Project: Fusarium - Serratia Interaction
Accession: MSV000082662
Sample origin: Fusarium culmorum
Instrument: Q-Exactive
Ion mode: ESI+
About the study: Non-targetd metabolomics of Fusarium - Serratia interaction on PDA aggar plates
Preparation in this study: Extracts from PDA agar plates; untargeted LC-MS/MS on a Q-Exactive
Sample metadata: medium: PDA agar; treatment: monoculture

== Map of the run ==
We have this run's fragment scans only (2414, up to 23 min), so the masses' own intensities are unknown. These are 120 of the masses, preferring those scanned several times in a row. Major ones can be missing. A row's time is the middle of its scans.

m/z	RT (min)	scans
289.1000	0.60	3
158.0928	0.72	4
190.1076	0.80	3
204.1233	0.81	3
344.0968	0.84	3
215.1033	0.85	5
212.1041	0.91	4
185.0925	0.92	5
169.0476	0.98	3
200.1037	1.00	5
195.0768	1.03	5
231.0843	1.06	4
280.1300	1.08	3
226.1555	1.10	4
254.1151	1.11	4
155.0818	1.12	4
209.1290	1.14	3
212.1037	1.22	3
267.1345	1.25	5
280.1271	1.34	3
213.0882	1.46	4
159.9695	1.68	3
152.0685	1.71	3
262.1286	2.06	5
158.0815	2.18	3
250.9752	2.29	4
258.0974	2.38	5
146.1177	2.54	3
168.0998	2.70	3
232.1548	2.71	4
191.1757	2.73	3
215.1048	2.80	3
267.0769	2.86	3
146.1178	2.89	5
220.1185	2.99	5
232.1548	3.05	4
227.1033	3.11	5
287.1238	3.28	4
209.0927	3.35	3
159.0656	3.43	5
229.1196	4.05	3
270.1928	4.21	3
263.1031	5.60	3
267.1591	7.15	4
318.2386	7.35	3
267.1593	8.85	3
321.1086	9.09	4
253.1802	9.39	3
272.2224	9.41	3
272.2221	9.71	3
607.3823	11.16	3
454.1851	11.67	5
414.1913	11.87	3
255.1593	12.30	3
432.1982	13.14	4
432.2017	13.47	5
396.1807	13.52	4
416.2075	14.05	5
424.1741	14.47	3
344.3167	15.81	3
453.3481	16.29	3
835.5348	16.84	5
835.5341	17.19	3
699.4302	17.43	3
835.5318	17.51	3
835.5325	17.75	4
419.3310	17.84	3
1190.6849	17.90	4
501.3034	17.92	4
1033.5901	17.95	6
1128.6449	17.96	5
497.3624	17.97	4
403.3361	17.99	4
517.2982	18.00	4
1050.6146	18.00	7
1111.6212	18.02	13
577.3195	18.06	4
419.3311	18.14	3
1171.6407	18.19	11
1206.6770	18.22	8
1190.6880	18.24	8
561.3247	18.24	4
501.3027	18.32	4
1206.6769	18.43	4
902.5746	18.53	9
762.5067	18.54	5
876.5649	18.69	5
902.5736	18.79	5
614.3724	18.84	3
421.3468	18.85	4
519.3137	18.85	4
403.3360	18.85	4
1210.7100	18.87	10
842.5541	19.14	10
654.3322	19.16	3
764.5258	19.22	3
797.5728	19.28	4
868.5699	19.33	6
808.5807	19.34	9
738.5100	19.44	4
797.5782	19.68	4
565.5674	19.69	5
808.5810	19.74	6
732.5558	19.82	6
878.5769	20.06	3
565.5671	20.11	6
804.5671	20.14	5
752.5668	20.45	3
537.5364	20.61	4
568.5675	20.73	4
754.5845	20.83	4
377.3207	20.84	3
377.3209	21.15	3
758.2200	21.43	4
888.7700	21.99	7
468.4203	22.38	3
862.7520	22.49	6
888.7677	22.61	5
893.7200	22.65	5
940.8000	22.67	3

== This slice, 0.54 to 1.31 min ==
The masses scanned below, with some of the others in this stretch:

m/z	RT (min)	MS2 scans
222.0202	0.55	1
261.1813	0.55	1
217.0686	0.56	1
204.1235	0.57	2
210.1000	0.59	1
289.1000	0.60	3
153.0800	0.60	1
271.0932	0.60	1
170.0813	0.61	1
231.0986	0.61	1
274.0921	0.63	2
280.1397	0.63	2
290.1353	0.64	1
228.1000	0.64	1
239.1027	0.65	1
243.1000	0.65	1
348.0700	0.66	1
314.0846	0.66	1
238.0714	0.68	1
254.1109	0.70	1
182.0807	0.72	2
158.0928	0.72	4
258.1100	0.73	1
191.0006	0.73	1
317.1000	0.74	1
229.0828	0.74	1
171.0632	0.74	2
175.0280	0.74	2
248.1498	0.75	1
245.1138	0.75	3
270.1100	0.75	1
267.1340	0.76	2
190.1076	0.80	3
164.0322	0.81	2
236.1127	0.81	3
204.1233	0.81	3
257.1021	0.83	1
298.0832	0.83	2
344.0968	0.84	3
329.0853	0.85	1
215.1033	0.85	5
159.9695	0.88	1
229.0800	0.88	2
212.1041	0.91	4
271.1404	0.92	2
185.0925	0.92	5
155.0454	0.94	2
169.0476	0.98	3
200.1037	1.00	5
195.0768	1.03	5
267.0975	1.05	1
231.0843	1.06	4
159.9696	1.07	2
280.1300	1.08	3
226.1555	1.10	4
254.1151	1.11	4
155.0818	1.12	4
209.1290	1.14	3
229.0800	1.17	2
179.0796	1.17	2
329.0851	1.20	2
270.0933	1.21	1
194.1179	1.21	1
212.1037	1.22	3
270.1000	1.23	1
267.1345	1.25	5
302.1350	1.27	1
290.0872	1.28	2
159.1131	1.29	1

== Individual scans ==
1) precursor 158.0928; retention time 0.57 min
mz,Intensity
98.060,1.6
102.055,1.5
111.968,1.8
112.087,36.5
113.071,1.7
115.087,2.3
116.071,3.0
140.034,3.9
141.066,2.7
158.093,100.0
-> C6H12N3O2+; most likely C6H11N3O2 as [M+H]+. No structure assigned. Confidence 0.91. Class: Carboxylic acids and derivatives.
Peak formulas, by exact mass: 98.060 = C5H8NO+ (CH4N2O lost) | 102.055 = C4H8NO2+ (C2H4N2 lost) | 112.087 = C5H10N3+ (CH2O2 lost) | 113.071 = C5H9N2O+ (CH3NO lost) | 115.087 = C5H11N2O+ (HNCO lost) | 116.071 = C5H10NO2+ (CH2N2 lost) | 141.066 = C6H9N2O2+ (NH3 lost) | 158.093 = C6H12N3O2+ precursor
Chance of each structure for C6H11N3O2 [M+H]+: 2-amino-5-(cyanoamino)pentanoic acid, N#CNCCCC(N)C(=O)O, p=0.39 | NC1=NCCCC(C(=O)O)N1, p=0.10 | other, p=0.51

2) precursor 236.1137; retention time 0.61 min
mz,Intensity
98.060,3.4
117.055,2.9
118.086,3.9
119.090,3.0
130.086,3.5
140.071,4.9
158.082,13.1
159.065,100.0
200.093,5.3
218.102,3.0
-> Ion formula C9H18NO6+; adduct and structure open. Confidence 0.99.
Peak formulas, by exact mass: 140.071 = C7H10NO2+ | 158.082 = C7H12NO3+ (C2H6O3 lost) | 159.065 = C7H11O4+ (C2H7NO2 lost) | 200.093 = C9H14NO4+ (2 H2O lost)

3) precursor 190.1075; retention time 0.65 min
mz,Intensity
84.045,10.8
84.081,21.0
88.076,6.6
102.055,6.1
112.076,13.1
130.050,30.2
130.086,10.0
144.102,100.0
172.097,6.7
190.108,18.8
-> Ion formula C8H16NO4+; adduct and structure open. Confidence 1.00.
Peak formulas, by exact mass: 84.045 = C4H6NO+ (C4H10O3 lost) | 84.081 = C5H10N+ (C3H6O4 lost) | 88.076 = C4H10NO+ (C4H6O3 lost) | 102.055 = C4H8NO2+ (C4H8O2 lost) | 112.076 = C6H10NO+ (C2H6O3 lost) | 130.050 = C5H8NO3+ (C3H8O lost) | 130.086 = C6H12NO2+ (C2H4O2 lost) | 144.102 = C7H14NO2+ (CH2O2 lost) | 172.097 = C8H14NO3+ (H2O lost) | 190.108 = C8H16NO4+ precursor

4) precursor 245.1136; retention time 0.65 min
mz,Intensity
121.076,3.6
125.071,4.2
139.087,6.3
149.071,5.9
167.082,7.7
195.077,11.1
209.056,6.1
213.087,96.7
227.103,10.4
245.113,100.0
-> C10H17N2O5+; most likely C10H16N2O5 as [M+H]+. No structure assigned. Confidence 0.95.
Peak formulas, by exact mass: 125.071 = C6H9N2O+ (C4H8O4 lost) | 139.087 = C7H11N2O+ (C3H6O4 lost) | 149.071 = C8H9N2O+ | 167.082 = C8H11N2O2+ (C2H6O3 lost) | 195.077 = C9H11N2O3+ | 213.087 = C9H13N2O4+ (CH4O lost) | 227.103 = C10H15N2O4+ (H2O lost) | 245.113 = C10H17N2O5+ precursor

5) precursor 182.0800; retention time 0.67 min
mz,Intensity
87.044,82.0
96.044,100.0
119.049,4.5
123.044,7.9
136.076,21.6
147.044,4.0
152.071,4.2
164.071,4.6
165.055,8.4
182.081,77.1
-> Small ions: 136.076 C8H10NO+, 123.044 C7H7O2+, 96.044 C5H6NO+, 87.044 C4H7O2+.

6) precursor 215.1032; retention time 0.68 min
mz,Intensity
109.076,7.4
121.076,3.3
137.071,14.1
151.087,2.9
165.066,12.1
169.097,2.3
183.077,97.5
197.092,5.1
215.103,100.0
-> C9H15N2O4+; most likely C9H14N2O4 as [M+H]+. No structure assigned. Confidence 0.95.
Peak formulas, by exact mass: 109.076 = C6H9N2+ (C3H6O4 lost) | 137.071 = C7H9N2O+ (C2H6O3 lost) | 165.066 = C8H9N2O2+ | 183.077 = C8H11N2O3+ (CH4O lost) | 197.092 = C9H13N2O3+ (H2O lost) | 215.103 = C9H15N2O4+ precursor

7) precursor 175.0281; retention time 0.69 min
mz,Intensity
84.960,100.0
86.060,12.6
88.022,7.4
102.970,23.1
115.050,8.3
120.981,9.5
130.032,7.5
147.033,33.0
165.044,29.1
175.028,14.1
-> Likely calcium adduct ion: CaC5H11O4+. Confidence 0.74.

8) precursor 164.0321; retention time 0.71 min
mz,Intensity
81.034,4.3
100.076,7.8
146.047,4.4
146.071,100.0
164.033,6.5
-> Unknown.

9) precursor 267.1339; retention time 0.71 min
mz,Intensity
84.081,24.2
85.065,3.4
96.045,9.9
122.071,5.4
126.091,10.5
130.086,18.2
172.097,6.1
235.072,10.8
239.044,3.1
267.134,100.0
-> Ion formula C13H19N2O4+; adduct and structure open. Confidence 0.90. Class: Carboxylic acids and derivatives. This scan alone may not settle the call.
Peak formulas, by exact mass: 84.081 = C5H10N+ (C8H9NO4 lost) | 85.065 = C5H9O+ (C8H10N2O3 lost) | 96.045 = C5H6NO+ (C8H13NO3 lost) | 126.091 = C7H12NO+ (C6H7NO3 lost) | 130.086 = C6H12NO2+ (C7H7NO2 lost) | 172.097 = C8H14NO3+ (C5H5NO lost) | 267.134 = C13H19N2O4+ precursor
Chance of each structure for C13H18N2O4 [M+H]+: CC(=O)NC(CCCCn1ccc(=O)cc1)C(=O)O (in silico), p=0.10 | CC(=O)NC(CCCC[n+]1cccc(O)c1)C(=O)[O-] (in silico), p=0.03 | other, p=0.87

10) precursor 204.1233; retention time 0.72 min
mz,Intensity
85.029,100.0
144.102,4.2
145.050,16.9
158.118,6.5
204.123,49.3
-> Ion formula C9H18NO4+; adduct and structure open. Confidence 1.00.
Peak formulas, by exact mass: 85.029 = C4H5O2+ (C5H13NO2 lost) | 144.102 = C7H14NO2+ (C2H4O2 lost) | 145.050 = C6H9O4+ (C3H9N lost) | 158.118 = C8H16NO2+ (CH2O2 lost) | 204.123 = C9H18NO4+ precursor

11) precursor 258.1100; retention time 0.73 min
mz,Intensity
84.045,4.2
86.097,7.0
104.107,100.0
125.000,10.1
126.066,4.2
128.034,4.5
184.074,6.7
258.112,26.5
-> Small ions: 104.107 C5H14NO+, 86.097 C5H12N+. Tentative formulas, best first: C8H21NO6P+, score 0.46; C10H21KNO4+, score 0.10. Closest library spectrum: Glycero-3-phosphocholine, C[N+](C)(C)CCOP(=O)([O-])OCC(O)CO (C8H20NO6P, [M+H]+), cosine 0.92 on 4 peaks; too weak to name it.

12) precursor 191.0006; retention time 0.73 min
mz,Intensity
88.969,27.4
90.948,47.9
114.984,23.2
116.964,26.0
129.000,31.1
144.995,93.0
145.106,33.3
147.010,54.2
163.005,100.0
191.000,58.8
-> Likely iron adduct ion: FeC5H11O4+. Confidence 0.97.

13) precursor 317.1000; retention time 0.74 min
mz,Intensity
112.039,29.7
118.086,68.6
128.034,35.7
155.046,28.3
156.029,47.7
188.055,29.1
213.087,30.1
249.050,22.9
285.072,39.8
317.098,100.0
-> Tentative formulas, best first: C12H17N2O8+, score 0.50. If right, neutral C12H16N2O8, [M+H]+. If C12H17N2O8+: fragment formulas: 285.072 C11H13N2O7+, 249.050 C11H9N2O5+, 213.087 C9H13N2O4+, 188.055 C7H10NO5+, 156.029 C6H6NO4+, 155.046 C6H7N2O3+, 128.034 C5H6NO3+, 118.086 C5H12NO2+, 112.039 C5H6NO2+.

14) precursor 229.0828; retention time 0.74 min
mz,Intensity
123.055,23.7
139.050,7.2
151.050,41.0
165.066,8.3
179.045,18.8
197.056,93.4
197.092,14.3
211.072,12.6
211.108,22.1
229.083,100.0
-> C9H13N2O5+; most likely C9H12N2O5 as [M+H]+. No structure assigned. Confidence 0.91.
Peak formulas, by exact mass: 123.055 = C6H7N2O+ (C3H6O4 lost) | 139.050 = C6H7N2O2+ (C3H6O3 lost) | 151.050 = C7H7N2O2+ (C2H6O3 lost) | 165.066 = C8H9N2O2+ (CH2O2 + H2O lost) | 179.045 = C8H7N2O3+ | 197.056 = C8H9N2O4+ (CH4O lost) | 211.072 = C9H11N2O4+ (H2O lost) | 229.083 = C9H13N2O5+ precursor

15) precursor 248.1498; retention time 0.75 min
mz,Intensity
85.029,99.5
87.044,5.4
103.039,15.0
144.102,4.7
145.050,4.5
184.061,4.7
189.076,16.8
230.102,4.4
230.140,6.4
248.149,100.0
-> Lipid: CAR 4:0;O (C11H21NO5, [M+H]+). Only the carbons, unsaturation and extra oxygens of the chain are known.
Peak formulas, by exact mass: 85.029 = C4H5O2+ (C7H17NO3 lost) | 87.044 = C4H7O2+ (C7H15NO3 lost) | 103.039 = C4H7O3+ (C7H15NO2 lost) | 144.102 = C7H14NO2+ (C4H8O3 lost) | 145.050 = C6H9O4+ (C5H13NO lost) | 189.076 = C8H13O5+ (C3H9N lost) | 230.140 = C11H20NO4+ (H2O lost) | 248.149 = C11H22NO5+ precursor

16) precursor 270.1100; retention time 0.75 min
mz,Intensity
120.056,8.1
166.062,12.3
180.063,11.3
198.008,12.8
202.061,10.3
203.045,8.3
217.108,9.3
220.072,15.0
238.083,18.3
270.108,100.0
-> Tentative composition C11H16N3O5+. This ion alone may not settle the call. Confidence 0.68.
Peak formulas, by exact mass: 120.056 = C6H6N3+ (C5H10O5 lost) | 166.062 = C7H8N3O2+ (C4H8O3 lost) | 202.061 = C10H8N3O2+ | 203.045 = C10H7N2O3+ | 220.072 = C10H10N3O3+ | 238.083 = C10H12N3O4+ (CH4O lost) | 270.108 = C11H16N3O5+ precursor

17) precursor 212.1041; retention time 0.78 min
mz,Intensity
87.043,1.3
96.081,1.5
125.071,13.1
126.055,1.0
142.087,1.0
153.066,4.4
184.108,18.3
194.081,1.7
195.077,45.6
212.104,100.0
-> Ion formula C9H14N3O3+; adduct and structure open. Confidence 1.00. Class: Carboxylic acids and derivatives.
Peak formulas, by exact mass: 125.071 = C6H9N2O+ (C3H5NO2 lost) | 153.066 = C7H9N2O2+ (C2H5NO lost) | 184.108 = C8H14N3O2+ (CO lost) | 195.077 = C9H11N2O3+ (NH3 lost) | 212.104 = C9H14N3O3+ precursor

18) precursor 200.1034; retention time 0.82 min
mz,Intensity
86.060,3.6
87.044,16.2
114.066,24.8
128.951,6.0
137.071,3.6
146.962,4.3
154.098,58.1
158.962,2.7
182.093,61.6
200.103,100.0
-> C8H14N3O3+; most likely C8H13N3O3 as [M+H]+. No structure assigned. Confidence 0.92. Class: Carboxylic acids and derivatives.
Peak formulas, by exact mass: 86.060 = C4H8NO+ (C4H6N2O2 lost) | 87.044 = C4H7O2+ (C4H7N3O lost) | 114.066 = C4H8N3O+ (C4H6O2 lost) | 137.071 = C7H9N2O+ (CH5NO2 lost) | 154.098 = C7H12N3O+ (CH2O2 lost) | 182.093 = C8H12N3O2+ (H2O lost) | 200.103 = C8H14N3O3+ precursor
Chance of each structure for C8H13N3O3 [M+H]+: 4-(2-imino-3-methyl-5-oxoimidazolidin-1-yl)butanoic acid, CN1CC(=O)N(CCCC(=O)O)C1=N, p=0.41 | CN1CC(=O)NC1=NCCCC(=O)O (in silico), p=0.05 | other, p=0.54

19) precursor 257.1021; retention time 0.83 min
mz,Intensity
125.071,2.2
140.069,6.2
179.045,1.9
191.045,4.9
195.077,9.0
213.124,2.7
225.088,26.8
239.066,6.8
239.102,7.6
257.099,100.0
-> Not annotated.

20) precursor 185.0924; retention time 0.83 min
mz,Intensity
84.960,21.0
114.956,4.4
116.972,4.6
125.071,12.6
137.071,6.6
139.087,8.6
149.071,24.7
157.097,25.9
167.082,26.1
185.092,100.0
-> Ion formula C8H13N2O3+; adduct and structure open. Confidence 0.99.
Peak formulas, by exact mass: 125.071 = C6H9N2O+ (C2H4O2 lost) | 137.071 = C7H9N2O+ (CH4O2 lost) | 139.087 = C7H11N2O+ (CH2O2 lost) | 149.071 = C8H9N2O+ (2 H2O lost) | 157.097 = C7H13N2O2+ (CO lost) | 167.082 = C8H11N2O2+ (H2O lost) | 185.092 = C8H13N2O3+ precursor

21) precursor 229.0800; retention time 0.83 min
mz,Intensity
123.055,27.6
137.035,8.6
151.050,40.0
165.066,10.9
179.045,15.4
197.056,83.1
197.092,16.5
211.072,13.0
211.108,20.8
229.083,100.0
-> C9H13N2O5+; most likely C9H12N2O5 as [M+H]+. No structure assigned. Confidence 0.74.
Peak formulas, by exact mass: 123.055 = C6H7N2O+ (C3H6O4 lost) | 137.035 = C6H5N2O2+ (C3H8O3 lost) | 151.050 = C7H7N2O2+ (C2H6O3 lost) | 165.066 = C8H9N2O2+ (CH2O2 + H2O lost) | 179.045 = C8H7N2O3+ | 197.056 = C8H9N2O4+ (CH4O lost) | 211.072 = C9H11N2O4+ (H2O lost) | 229.083 = C9H13N2O5+ precursor

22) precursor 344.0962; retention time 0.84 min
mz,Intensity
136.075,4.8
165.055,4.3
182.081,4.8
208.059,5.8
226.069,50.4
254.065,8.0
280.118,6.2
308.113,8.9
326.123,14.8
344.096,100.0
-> Tentative formulas, best first: C12H19NNaO9+, score 0.27.

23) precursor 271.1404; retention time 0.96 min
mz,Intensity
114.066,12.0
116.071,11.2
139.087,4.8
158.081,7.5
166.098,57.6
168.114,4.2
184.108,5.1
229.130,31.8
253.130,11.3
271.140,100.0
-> C11H19N4O4+; most likely C11H18N4O4 as [M+H]+. No structure assigned. Confidence 0.96. Class: Carboxylic acids and derivatives.
Peak formulas, by exact mass: 114.066 = C4H8N3O+ (C7H11NO3 lost) | 116.071 = C5H10NO2+ (C6H9N3O2 lost) | 139.087 = C7H11N2O+ (C4H8N2O3 lost) | 158.081 = C7H12NO3+ (C4H7N3O lost) | 166.098 = C8H12N3O+ (C3H7NO3 lost) | 168.114 = C8H14N3O+ (C3H5NO3 lost) | 184.108 = C8H14N3O2+ (C3H5NO2 lost) | 229.130 = C9H17N4O3+ (C2H2O lost) | 253.130 = C11H17N4O3+ (H2O lost) | 271.140 = C11H19N4O4+ precursor
Chance of each structure for C11H18N4O4 [M+H]+: CC(=O)NC(CCCN=C1NC(=O)C(C)N1)C(=O)O (in silico), p=0.20 | other, p=0.80

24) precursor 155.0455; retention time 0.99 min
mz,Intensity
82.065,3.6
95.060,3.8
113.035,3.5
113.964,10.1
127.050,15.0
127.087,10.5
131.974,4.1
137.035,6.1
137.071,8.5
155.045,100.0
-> [M+H]+ of C6H6N2O3; best candidate, uncertain: Acipimox, Cc1cnc(C(=O)O)c[n+]1[O-].

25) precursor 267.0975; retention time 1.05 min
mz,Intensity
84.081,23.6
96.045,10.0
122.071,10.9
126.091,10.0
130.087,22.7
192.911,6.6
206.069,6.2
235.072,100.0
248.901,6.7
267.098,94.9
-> Tentative composition C12H15N2O5+. Confidence 0.59.
Peak formulas, by exact mass: 84.081 = C5H10N+ (C7H5NO5 lost) | 96.045 = C5H6NO+ (C7H9NO4 lost) | 126.091 = C7H12NO+ (C5H3NO4 lost) | 130.087 = C6H12NO2+ (C6H3NO3 lost) | 235.072 = C11H11N2O4+ (CH4O lost) | 267.098 = C12H15N2O5+ precursor

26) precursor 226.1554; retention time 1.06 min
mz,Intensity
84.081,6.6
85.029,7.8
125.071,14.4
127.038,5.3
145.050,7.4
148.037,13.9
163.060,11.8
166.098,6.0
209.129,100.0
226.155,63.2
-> Tentative composition C11H20N3O2+. Confidence 0.81.
Peak formulas, by exact mass: 84.081 = C5H10N+ (C6H10N2O2 lost) | 85.029 = C4H5O2+ (C7H15N3 lost) | 125.071 = C6H9N2O+ (C5H11NO lost) | 166.098 = C8H12N3O+ (C3H8O lost) | 209.129 = C11H17N2O2+ (NH3 lost) | 226.155 = C11H20N3O2+ precursor
Chance of each structure for C11H19N3O2 [M+H]+: NCCCCC1NC(=O)C2CCCN2C1=O, p=0.24 | other, p=0.76

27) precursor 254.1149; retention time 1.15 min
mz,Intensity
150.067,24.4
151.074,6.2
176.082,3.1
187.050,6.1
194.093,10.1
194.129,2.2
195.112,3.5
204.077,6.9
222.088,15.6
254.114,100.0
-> Tentative composition C11H16N3O4+. Confidence 0.68.
Peak formulas, by exact mass: 150.067 = C7H8N3O+ (C4H8O3 lost) | 151.074 = C7H9N3O+• | 176.082 = C9H10N3O+ (C2H6O3 lost) | 187.050 = C10H7N2O2+ | 194.093 = C9H12N3O2+ (C2H4O2 lost) | 195.112 = C10H15N2O2+ (CHNO2 lost) | 204.077 = C10H10N3O2+ | 222.088 = C10H12N3O3+ (CH4O lost) | 254.114 = C11H16N3O4+ precursor

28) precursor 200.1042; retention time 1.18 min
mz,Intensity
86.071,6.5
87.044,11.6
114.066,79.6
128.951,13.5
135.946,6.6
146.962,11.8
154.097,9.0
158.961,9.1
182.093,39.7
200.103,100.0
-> C8H14N3O3+; most likely C8H13N3O3 as [M+H]+. No structure assigned. Confidence 0.92. Class: Carboxylic acids and derivatives.
Peak formulas, by exact mass: 86.071 = C3H8N3+ (C5H6O3 lost) | 87.044 = C4H7O2+ (C4H7N3O lost) | 114.066 = C4H8N3O+ (C4H6O2 lost) | 154.097 = C7H12N3O+ (CH2O2 lost) | 182.093 = C8H12N3O2+ (H2O lost) | 200.103 = C8H14N3O3+ precursor
Chance of each structure for C8H13N3O3 [M+H]+: 4-(2-imino-3-methyl-5-oxoimidazolidin-1-yl)butanoic acid, CN1CC(=O)N(CCCC(=O)O)C1=N, p=0.41 | CN1CC(=O)NC1=NCCCC(=O)O (in silico), p=0.05 | other, p=0.54

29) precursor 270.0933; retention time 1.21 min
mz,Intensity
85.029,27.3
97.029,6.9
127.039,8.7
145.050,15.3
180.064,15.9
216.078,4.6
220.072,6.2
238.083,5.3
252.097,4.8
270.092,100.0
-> Small ions: 127.039 C6H7O3+, 97.029 C5H5O2+, 85.029 C4H5O2+.

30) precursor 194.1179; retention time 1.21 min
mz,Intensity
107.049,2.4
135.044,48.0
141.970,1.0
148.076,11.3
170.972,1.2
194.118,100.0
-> [M]+ of C11H16NO2; a weak lead is (4-carboxyphenyl)methyl-trimethylazanium, C[N+](C)(C)Cc1ccc(C(=O)O)cc1 or something close to it. Confidence 0.51.
Peak formulas, by exact mass: 107.049 = C7H7O+ (C4H9NO lost) | 135.044 = C8H7O2+ (C3H9N lost) | 148.076 = C9H10NO+ (C2H6O lost) | 194.118 = C11H16NO2+ precursor
Chance of each structure for C11H16NO2 [M]+: (4-carboxyphenyl)methyl-trimethylazanium, C[N+](C)(C)Cc1ccc(C(=O)O)cc1, p=0.33 | (3-carboxyphenyl)methyl-trimethylazanium, C[N+](C)(C)Cc1cccc(C(=O)O)c1, p=0.06 | other, p=0.61

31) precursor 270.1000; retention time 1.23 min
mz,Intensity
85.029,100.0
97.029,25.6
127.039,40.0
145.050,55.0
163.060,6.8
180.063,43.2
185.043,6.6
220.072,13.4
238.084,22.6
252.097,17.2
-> Small ions: 97.029 C5H5O2+, 85.029 C4H5O2+.

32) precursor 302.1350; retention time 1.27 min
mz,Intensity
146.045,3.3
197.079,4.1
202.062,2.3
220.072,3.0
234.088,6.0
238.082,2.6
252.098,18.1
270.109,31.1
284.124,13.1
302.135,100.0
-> C12H20N3O6+; most likely C12H19N3O6 as [M+H]+. No structure assigned. Confidence 0.71.
Peak formulas, by exact mass: 146.045 = C5H8NO4+ (C7H12N2O2 lost) | 197.079 = C8H11N3O3+• | 202.062 = C10H8N3O2+ | 220.072 = C10H10N3O3+ | 234.088 = C11H12N3O3+ | 238.082 = C10H12N3O4+ | 252.098 = C11H14N3O4+ | 270.109 = C11H16N3O5+ (CH4O lost) | 284.124 = C12H18N3O5+ (H2O lost) | 302.135 = C12H20N3O6+ precursor

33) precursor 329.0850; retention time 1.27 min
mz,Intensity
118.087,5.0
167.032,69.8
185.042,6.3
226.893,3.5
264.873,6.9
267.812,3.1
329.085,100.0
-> C12H18NaO9+; most likely C12H18O9 as [M+Na]+. No structure assigned. Confidence 0.97.
Peak formulas, by exact mass: 167.032 = C6H8NaO4+ (C6H10O5 lost) | 185.042 = C6H10NaO5+ (C6H8O4 lost) | 329.085 = C12H18NaO9+ precursor
Chance of each structure for C12H18O9 [M+Na]+: Penicitriketo, CC(=O)C1(O)C=C(OC2OC(CO)C(O)C(O)C2O)CO1, p=0.10 | CC1OC(CO)=C(OC2OC(CO)C(O)C(O)C2O)C1=O, p=0.03 | CC1=C(OC2OC(CO)C(O)C(O)C2O)C(=O)C(O)CO1 (in silico), p=0.03 | other, p=0.84

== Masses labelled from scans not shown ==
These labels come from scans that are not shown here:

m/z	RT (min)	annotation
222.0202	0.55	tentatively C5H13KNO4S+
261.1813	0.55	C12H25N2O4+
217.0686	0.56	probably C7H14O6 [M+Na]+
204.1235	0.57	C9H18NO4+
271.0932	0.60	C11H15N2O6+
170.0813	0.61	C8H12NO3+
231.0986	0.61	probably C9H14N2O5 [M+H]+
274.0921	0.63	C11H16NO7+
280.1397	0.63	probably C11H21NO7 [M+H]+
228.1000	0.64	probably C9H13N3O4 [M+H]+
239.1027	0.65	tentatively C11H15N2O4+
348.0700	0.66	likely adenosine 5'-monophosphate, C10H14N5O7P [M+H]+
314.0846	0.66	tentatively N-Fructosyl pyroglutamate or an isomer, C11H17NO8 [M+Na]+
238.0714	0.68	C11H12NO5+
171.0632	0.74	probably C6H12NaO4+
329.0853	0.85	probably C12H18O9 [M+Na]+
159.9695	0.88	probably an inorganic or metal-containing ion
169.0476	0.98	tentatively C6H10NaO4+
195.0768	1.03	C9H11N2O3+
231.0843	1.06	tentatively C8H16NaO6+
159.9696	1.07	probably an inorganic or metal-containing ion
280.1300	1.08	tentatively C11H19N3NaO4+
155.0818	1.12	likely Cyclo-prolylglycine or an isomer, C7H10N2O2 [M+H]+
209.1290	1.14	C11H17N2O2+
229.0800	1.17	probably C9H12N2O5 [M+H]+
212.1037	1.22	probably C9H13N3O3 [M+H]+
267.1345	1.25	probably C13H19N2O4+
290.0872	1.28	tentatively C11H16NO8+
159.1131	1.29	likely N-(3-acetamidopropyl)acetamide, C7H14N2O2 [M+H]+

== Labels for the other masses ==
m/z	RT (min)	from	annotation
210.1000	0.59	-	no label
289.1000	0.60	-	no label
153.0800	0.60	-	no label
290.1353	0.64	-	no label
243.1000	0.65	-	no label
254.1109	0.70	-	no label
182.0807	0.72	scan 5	no label
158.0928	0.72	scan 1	probably C6H11N3O2 [M+H]+
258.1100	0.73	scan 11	no label
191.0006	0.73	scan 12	probably an iron adduct ion
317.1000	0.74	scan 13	no label
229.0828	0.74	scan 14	probably C9H12N2O5 [M+H]+
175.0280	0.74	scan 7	probably a calcium adduct ion
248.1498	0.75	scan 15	CAR 4:0;O, C11H21NO5 [M+H]+
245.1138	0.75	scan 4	probably C10H16N2O5 [M+H]+
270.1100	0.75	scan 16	tentatively C11H16N3O5+
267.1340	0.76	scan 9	probably C13H19N2O4+
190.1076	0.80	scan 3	C8H16NO4+
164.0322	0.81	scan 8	no label
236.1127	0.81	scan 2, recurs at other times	C9H18NO6+ (perhaps background, or a peak's tail)
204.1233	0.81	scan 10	C9H18NO4+
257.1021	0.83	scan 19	no label
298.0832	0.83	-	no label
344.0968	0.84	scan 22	no label
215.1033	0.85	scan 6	probably C9H14N2O4 [M+H]+
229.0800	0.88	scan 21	probably C9H12N2O5 [M+H]+
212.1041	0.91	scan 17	C9H14N3O3+
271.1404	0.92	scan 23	probably C11H18N4O4 [M+H]+
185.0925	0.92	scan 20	C8H13N2O3+
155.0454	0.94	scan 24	tentatively Acipimox, C6H6N2O3 [M+H]+
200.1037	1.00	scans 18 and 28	probably C8H13N3O3 [M+H]+
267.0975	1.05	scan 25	tentatively C12H15N2O5+
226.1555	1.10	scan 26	tentatively C11H20N3O2+
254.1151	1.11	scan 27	tentatively C11H16N3O4+
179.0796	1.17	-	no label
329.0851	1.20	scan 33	probably C12H18O9 [M+Na]+
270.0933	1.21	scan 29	no label
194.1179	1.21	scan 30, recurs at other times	tentatively (4-carboxyphenyl)methyl-trimethylazanium or an isomer, C11H16NO2 [M]+, usually a lab contaminant (perhaps background, or a peak's tail)
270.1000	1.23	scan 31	no label
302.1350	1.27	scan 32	probably C12H19N3O6 [M+H]+